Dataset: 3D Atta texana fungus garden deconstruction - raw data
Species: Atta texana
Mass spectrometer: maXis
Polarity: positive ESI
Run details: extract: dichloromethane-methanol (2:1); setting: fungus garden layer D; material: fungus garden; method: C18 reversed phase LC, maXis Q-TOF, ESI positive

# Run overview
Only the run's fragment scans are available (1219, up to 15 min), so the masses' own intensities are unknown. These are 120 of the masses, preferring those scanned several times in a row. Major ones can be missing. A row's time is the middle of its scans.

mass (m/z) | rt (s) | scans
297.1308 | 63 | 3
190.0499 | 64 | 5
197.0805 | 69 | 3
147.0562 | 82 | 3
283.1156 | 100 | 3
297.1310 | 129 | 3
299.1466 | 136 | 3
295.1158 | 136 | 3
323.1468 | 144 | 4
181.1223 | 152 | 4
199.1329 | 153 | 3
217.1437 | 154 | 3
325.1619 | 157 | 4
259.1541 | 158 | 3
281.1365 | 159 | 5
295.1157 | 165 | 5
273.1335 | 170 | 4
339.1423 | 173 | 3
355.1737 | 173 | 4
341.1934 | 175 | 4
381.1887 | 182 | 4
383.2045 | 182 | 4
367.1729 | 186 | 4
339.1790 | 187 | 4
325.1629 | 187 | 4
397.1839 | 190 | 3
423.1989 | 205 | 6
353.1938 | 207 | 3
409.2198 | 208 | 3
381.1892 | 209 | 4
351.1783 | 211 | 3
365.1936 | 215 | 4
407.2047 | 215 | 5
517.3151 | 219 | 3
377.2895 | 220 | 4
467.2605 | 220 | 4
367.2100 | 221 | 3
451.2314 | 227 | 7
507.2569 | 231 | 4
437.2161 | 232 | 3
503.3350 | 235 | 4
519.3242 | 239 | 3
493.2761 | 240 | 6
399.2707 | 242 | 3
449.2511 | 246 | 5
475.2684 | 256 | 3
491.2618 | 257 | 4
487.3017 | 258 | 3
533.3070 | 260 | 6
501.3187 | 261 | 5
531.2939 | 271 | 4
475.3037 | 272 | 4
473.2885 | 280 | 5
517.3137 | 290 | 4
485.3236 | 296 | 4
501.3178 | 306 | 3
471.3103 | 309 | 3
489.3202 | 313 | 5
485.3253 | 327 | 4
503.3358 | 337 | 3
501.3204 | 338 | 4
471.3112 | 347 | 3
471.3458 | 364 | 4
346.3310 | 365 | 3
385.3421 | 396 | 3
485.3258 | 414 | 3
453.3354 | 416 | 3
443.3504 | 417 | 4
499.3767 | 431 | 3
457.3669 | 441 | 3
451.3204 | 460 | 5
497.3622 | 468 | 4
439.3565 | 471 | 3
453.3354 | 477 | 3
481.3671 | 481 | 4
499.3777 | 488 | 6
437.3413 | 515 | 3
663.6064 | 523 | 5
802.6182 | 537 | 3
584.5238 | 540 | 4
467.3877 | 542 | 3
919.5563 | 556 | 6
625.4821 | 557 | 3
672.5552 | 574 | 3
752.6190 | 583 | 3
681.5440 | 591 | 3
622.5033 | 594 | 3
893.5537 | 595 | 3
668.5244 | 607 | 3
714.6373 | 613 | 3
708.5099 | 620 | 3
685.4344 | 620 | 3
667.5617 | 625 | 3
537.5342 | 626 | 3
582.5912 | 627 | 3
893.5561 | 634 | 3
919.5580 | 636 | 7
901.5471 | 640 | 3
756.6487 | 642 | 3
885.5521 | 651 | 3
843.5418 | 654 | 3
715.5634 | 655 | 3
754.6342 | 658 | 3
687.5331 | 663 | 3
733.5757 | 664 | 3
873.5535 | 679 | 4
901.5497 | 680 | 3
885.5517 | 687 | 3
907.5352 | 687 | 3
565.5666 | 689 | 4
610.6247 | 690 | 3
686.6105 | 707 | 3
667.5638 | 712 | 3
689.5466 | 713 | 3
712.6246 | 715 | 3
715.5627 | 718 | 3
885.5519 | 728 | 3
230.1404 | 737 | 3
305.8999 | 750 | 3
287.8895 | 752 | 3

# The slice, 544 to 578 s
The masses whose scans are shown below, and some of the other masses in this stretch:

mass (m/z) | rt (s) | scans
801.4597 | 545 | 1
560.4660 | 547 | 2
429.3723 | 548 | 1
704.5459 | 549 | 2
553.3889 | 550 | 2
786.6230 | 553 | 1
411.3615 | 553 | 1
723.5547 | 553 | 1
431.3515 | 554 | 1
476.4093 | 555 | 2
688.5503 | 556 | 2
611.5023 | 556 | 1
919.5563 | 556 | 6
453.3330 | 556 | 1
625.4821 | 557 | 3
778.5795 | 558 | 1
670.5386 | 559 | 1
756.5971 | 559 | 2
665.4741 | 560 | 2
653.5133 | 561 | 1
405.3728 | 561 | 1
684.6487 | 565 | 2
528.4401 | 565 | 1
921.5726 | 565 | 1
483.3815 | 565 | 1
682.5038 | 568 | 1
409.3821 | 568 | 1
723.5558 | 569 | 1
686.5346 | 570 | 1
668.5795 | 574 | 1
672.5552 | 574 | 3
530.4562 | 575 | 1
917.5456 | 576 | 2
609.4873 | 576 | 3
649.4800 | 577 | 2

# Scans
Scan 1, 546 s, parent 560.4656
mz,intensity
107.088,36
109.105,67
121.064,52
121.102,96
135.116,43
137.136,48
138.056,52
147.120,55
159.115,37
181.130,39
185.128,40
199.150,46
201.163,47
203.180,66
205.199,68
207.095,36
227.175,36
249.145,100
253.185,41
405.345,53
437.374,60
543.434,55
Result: Fragments: 203.180 C15H23+, 201.163 C15H21+, 138.056 C7H8NO2+, 121.064 C8H9O+. Tentative composition C35H62NO4+. Much of the strong signal is not assigned to this ion.

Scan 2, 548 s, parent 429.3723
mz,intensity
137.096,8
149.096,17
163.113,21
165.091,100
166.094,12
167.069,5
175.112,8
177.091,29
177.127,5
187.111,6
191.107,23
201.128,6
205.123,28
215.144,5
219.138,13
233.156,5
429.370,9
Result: C29H49O2+; most likely C29H48O2 as [M+H]+. No structure assigned. (p = 0.72) Class: Prenol lipids.

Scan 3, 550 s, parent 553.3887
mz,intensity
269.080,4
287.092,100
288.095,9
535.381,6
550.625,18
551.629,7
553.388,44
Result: Fragments: 287.092 C16H15O5+, 269.080 C16H13O4+. C35H53O5+; most likely C35H52O5 as [M+H]+. No structure assigned. (p = 0.89) Class: Prenol lipids.

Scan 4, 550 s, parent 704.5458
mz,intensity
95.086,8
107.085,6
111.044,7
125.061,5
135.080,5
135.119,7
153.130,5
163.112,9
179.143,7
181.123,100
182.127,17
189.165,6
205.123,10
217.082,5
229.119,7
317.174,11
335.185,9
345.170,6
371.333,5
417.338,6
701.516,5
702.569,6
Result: Tentative composition C42H74NO7+. (p = 0.57)

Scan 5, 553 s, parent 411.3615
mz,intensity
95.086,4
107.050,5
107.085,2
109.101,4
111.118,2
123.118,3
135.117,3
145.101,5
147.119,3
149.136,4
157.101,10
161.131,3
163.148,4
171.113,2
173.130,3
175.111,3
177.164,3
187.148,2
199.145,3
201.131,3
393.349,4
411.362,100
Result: The ion is C29H47O+. (p = 0.98). Class: Steroids and steroid derivatives.
Ranked candidates for C29H46O [M+H]+: C=C(C(C)C)C1CC1C(C)C1CCC2C3CC=C4CC(O)CCC4(C)C3CCC12C (0.15) | Stigmasta-7,22E,25-trien-3beta-ol, C=C(C)C(C=CC(C)C1CCC2C3=CCC4CC(O)CCC4(C)C3CCC21C)CC (0.10) | CC=C(CCC(C)C1CCC2C3CC(=O)C4CC=CCC4(C)C3CCC12C)C(C)C (0.06) | 22-Dehydroclerosterol, C=C(C)C(C=CC(C)C1CCC2C3CC=C4CC(O)CCC4(C)C3CCC12C)CC (0.04) | C=C(CCC(C)C1CC1C)C1CCC2C3CC=C4CC(O)CCC4(C)C3CCC12C (0.04) | other (0.61)

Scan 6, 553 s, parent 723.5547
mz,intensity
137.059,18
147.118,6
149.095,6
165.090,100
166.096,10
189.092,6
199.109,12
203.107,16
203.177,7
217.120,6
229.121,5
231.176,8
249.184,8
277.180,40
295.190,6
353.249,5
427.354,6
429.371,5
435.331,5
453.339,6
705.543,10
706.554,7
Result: Assigned product ions: 277.180 C17H25O3+, 165.090 C10H13O2+. Tentative composition C46H75O6+. (p = 0.60)

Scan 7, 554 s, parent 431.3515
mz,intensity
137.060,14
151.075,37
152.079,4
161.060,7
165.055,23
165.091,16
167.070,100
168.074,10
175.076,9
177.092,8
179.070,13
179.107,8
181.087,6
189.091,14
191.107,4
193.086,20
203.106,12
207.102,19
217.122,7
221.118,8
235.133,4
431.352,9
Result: Assigned product ions: 167.070 C9H11O3+, 165.055 C9H9O3+, 151.075 C9H11O2+. C28H47O3+; most likely C28H46O3 as [M+H]+. No structure assigned. (p = 0.72).
Ranked candidates for C28H46O3 [M+H]+: CC1=C(C)C2=C(CCC(C)(CCCC(C)CCCC(C)CCCC(C)C)O2)C(=O)C1=O (0.11) | CC(=CCC1=C(O)C(C)=C(C)C(=O)C1=O)CCCC(C)CCCC(C)CCCC(C)C (0.06) | Cc1c(O)cc2c(c1C)OC(C)(CCCC(C)CCCC(C)CCCC(C)C)CC2=O (0.05) | Cc1c(O)cc2c(c1C=O)OC(C)(CCCC(C)CCCC(C)CCCC(C)C)CC2 (0.03) | other (0.75)

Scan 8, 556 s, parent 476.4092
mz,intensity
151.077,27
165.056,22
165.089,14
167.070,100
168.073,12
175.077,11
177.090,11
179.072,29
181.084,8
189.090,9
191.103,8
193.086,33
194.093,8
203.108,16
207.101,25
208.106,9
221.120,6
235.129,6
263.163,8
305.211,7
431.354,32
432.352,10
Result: Tentative composition C30H54NO3+. (p = 0.75)

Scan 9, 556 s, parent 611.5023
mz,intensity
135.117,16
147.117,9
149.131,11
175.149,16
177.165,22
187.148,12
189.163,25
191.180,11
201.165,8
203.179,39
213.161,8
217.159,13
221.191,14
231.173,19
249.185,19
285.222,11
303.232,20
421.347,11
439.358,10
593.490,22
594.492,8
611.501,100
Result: The ion is C40H67O4+. (p = 0.96)

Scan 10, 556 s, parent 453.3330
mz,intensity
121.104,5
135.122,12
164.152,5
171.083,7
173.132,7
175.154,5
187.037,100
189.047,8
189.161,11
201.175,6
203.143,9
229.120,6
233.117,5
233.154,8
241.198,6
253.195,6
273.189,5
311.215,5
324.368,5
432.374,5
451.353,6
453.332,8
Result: Appears at about the same time as scan 7, and together they fit one molecule, C28H46O3, as [M+H]+ there and [M+Na]+ here. So this ion is probably C28H46NaO3+.

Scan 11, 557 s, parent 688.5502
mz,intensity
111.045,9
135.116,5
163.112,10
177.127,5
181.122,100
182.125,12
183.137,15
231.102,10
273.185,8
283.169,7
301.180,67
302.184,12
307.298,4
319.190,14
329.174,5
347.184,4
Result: Tentative composition C42H74NO6+. This ion alone may not settle the call. (p = 0.71)

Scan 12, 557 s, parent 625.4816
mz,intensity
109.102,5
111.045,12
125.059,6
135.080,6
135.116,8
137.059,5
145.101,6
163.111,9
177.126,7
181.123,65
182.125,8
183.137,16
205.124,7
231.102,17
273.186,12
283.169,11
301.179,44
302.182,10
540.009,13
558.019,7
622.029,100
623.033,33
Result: By mass alone: 111.045 C6H7O2+. Formula: undetermined. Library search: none.

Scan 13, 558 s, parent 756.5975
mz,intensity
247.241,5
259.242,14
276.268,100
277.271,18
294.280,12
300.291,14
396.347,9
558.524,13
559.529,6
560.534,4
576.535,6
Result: C43H82NO9+; most likely C43H81NO9 as [M+H]+. No structure assigned. (p = 1.00) Class: Sphingolipids.

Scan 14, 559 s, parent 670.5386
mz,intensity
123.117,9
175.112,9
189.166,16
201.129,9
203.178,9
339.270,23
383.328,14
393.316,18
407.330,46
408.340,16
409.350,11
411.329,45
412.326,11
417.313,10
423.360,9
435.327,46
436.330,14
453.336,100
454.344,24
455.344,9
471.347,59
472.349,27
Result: Tentative composition C42H72NO5+. (p = 0.81).
Ranked candidates for C42H68O5 [M+NH4]+: CCCCCCCCCCCC(=O)OC1CCC2(C)C(CCC3(C)C2C(=O)C=C2C4CC(C)(C(=O)O)CCC4(C)CCC23C)C1(C)C (0.20) | other (0.80)

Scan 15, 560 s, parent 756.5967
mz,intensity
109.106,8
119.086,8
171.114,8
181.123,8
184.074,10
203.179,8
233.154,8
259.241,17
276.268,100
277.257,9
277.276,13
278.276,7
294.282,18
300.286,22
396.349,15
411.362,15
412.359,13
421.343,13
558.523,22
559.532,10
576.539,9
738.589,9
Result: C43H82NO9+; most likely C43H81NO9 as [M+H]+. No structure assigned. (p = 0.79) Class: Sphingolipids.

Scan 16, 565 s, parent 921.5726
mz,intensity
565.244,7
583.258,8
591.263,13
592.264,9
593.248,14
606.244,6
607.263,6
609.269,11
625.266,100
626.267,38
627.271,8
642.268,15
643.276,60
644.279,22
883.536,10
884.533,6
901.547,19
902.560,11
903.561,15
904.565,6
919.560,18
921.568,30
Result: Precursor loses H2O to 903.561. Tentative composition C55H77N4O8+. This ion alone may not settle the call. (p = 0.61)

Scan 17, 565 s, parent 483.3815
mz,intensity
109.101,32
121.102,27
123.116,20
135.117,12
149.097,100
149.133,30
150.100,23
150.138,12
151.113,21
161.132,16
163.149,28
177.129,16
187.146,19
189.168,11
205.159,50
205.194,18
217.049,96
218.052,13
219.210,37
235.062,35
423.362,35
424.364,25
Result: Precursor loses C2H4O2 to 423.362. Tentative composition C32H51O3+. This scan alone may not settle the call. (p = 0.89)

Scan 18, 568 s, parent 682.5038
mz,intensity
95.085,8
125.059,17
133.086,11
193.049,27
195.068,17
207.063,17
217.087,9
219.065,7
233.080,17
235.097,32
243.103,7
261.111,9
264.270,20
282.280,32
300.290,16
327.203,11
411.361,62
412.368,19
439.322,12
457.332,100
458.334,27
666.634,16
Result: Tentative composition C42H68NO6+. This scan alone may not settle the call. (p = 0.75)

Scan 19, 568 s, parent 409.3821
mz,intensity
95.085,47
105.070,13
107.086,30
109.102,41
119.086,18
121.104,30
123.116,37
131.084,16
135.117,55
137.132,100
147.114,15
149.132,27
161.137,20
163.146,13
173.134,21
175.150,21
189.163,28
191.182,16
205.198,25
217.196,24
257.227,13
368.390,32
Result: The ion is C30H49+. (p = 1.00)

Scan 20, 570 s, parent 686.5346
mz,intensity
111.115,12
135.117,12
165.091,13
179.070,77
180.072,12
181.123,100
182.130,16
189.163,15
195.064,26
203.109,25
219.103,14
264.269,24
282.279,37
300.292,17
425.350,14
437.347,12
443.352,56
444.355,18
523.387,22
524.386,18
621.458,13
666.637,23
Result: Formula: undetermined. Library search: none.

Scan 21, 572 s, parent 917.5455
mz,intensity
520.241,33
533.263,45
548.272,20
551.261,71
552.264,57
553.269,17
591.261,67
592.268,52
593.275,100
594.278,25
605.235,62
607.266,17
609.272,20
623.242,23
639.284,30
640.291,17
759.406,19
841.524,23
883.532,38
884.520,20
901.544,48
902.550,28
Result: Formula: undetermined. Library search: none.

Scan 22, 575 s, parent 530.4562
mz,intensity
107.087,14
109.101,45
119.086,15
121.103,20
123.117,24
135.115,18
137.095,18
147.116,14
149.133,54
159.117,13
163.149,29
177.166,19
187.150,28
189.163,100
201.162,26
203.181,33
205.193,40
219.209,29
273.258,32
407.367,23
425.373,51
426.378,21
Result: Peaks explained: 189.163 C14H21+, 149.133 C11H17+. C34H60NO3+; most likely C34H56O3 as [M+NH4]+. No structure assigned.

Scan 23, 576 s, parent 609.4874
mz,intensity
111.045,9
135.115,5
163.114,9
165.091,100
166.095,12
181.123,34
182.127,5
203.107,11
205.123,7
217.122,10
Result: Fragments: 217.122 C14H17O2+, 203.107 C13H15O2+, 165.091 C10H13O2+. The ion is C40H65O4+. (p = 0.92)

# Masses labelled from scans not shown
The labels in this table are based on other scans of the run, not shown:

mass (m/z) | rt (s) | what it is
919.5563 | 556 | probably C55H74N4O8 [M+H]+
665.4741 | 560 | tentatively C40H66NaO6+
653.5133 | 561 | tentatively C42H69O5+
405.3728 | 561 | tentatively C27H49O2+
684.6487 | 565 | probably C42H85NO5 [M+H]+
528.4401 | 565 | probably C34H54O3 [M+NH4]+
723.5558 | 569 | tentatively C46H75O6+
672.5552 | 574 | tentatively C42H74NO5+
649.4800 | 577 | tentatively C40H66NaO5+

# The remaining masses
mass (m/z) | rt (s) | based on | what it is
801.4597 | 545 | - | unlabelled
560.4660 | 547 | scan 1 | tentatively C35H62NO4+ (the spectrum may be mixed)
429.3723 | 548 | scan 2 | probably C29H48O2 [M+H]+
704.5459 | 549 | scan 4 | tentatively C42H74NO7+
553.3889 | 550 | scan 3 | probably C35H52O5 [M+H]+
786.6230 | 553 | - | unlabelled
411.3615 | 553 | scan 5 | C29H47O+
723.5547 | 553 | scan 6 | tentatively C46H75O6+
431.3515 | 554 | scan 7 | probably C28H46O3 [M+H]+
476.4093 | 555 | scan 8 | tentatively C30H54NO3+
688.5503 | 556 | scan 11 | tentatively C42H74NO6+
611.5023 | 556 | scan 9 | C40H67O4+
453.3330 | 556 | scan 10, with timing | probably [M+Na]+ of the molecule that gives 431.3515 (C28H46O3)
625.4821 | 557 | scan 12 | unlabelled
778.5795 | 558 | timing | probably [M+Na]+ of the molecule that gives 756.5971 (C43H81NO9)
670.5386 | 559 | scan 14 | tentatively C42H72NO5+
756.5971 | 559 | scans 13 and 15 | probably C43H81NO9 [M+H]+
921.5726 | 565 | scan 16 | tentatively C55H77N4O8+
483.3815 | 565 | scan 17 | tentatively C32H51O3+
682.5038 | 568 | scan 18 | tentatively C42H68NO6+
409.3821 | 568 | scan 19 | C30H49+
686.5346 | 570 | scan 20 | unlabelled
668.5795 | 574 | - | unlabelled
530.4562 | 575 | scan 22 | probably C34H56O3 [M+NH4]+
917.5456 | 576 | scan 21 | unlabelled
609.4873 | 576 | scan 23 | C40H65O4+

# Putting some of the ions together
- At 554 s, 2 masses probably come from one molecule, C28H46O3: 431.3515 [M+H]+ and 453.3330 [M+Na]+.
- At 559 s, 2 masses probably come from one molecule, C43H81NO9: 756.5971 [M+H]+ and 778.5795 [M+Na]+.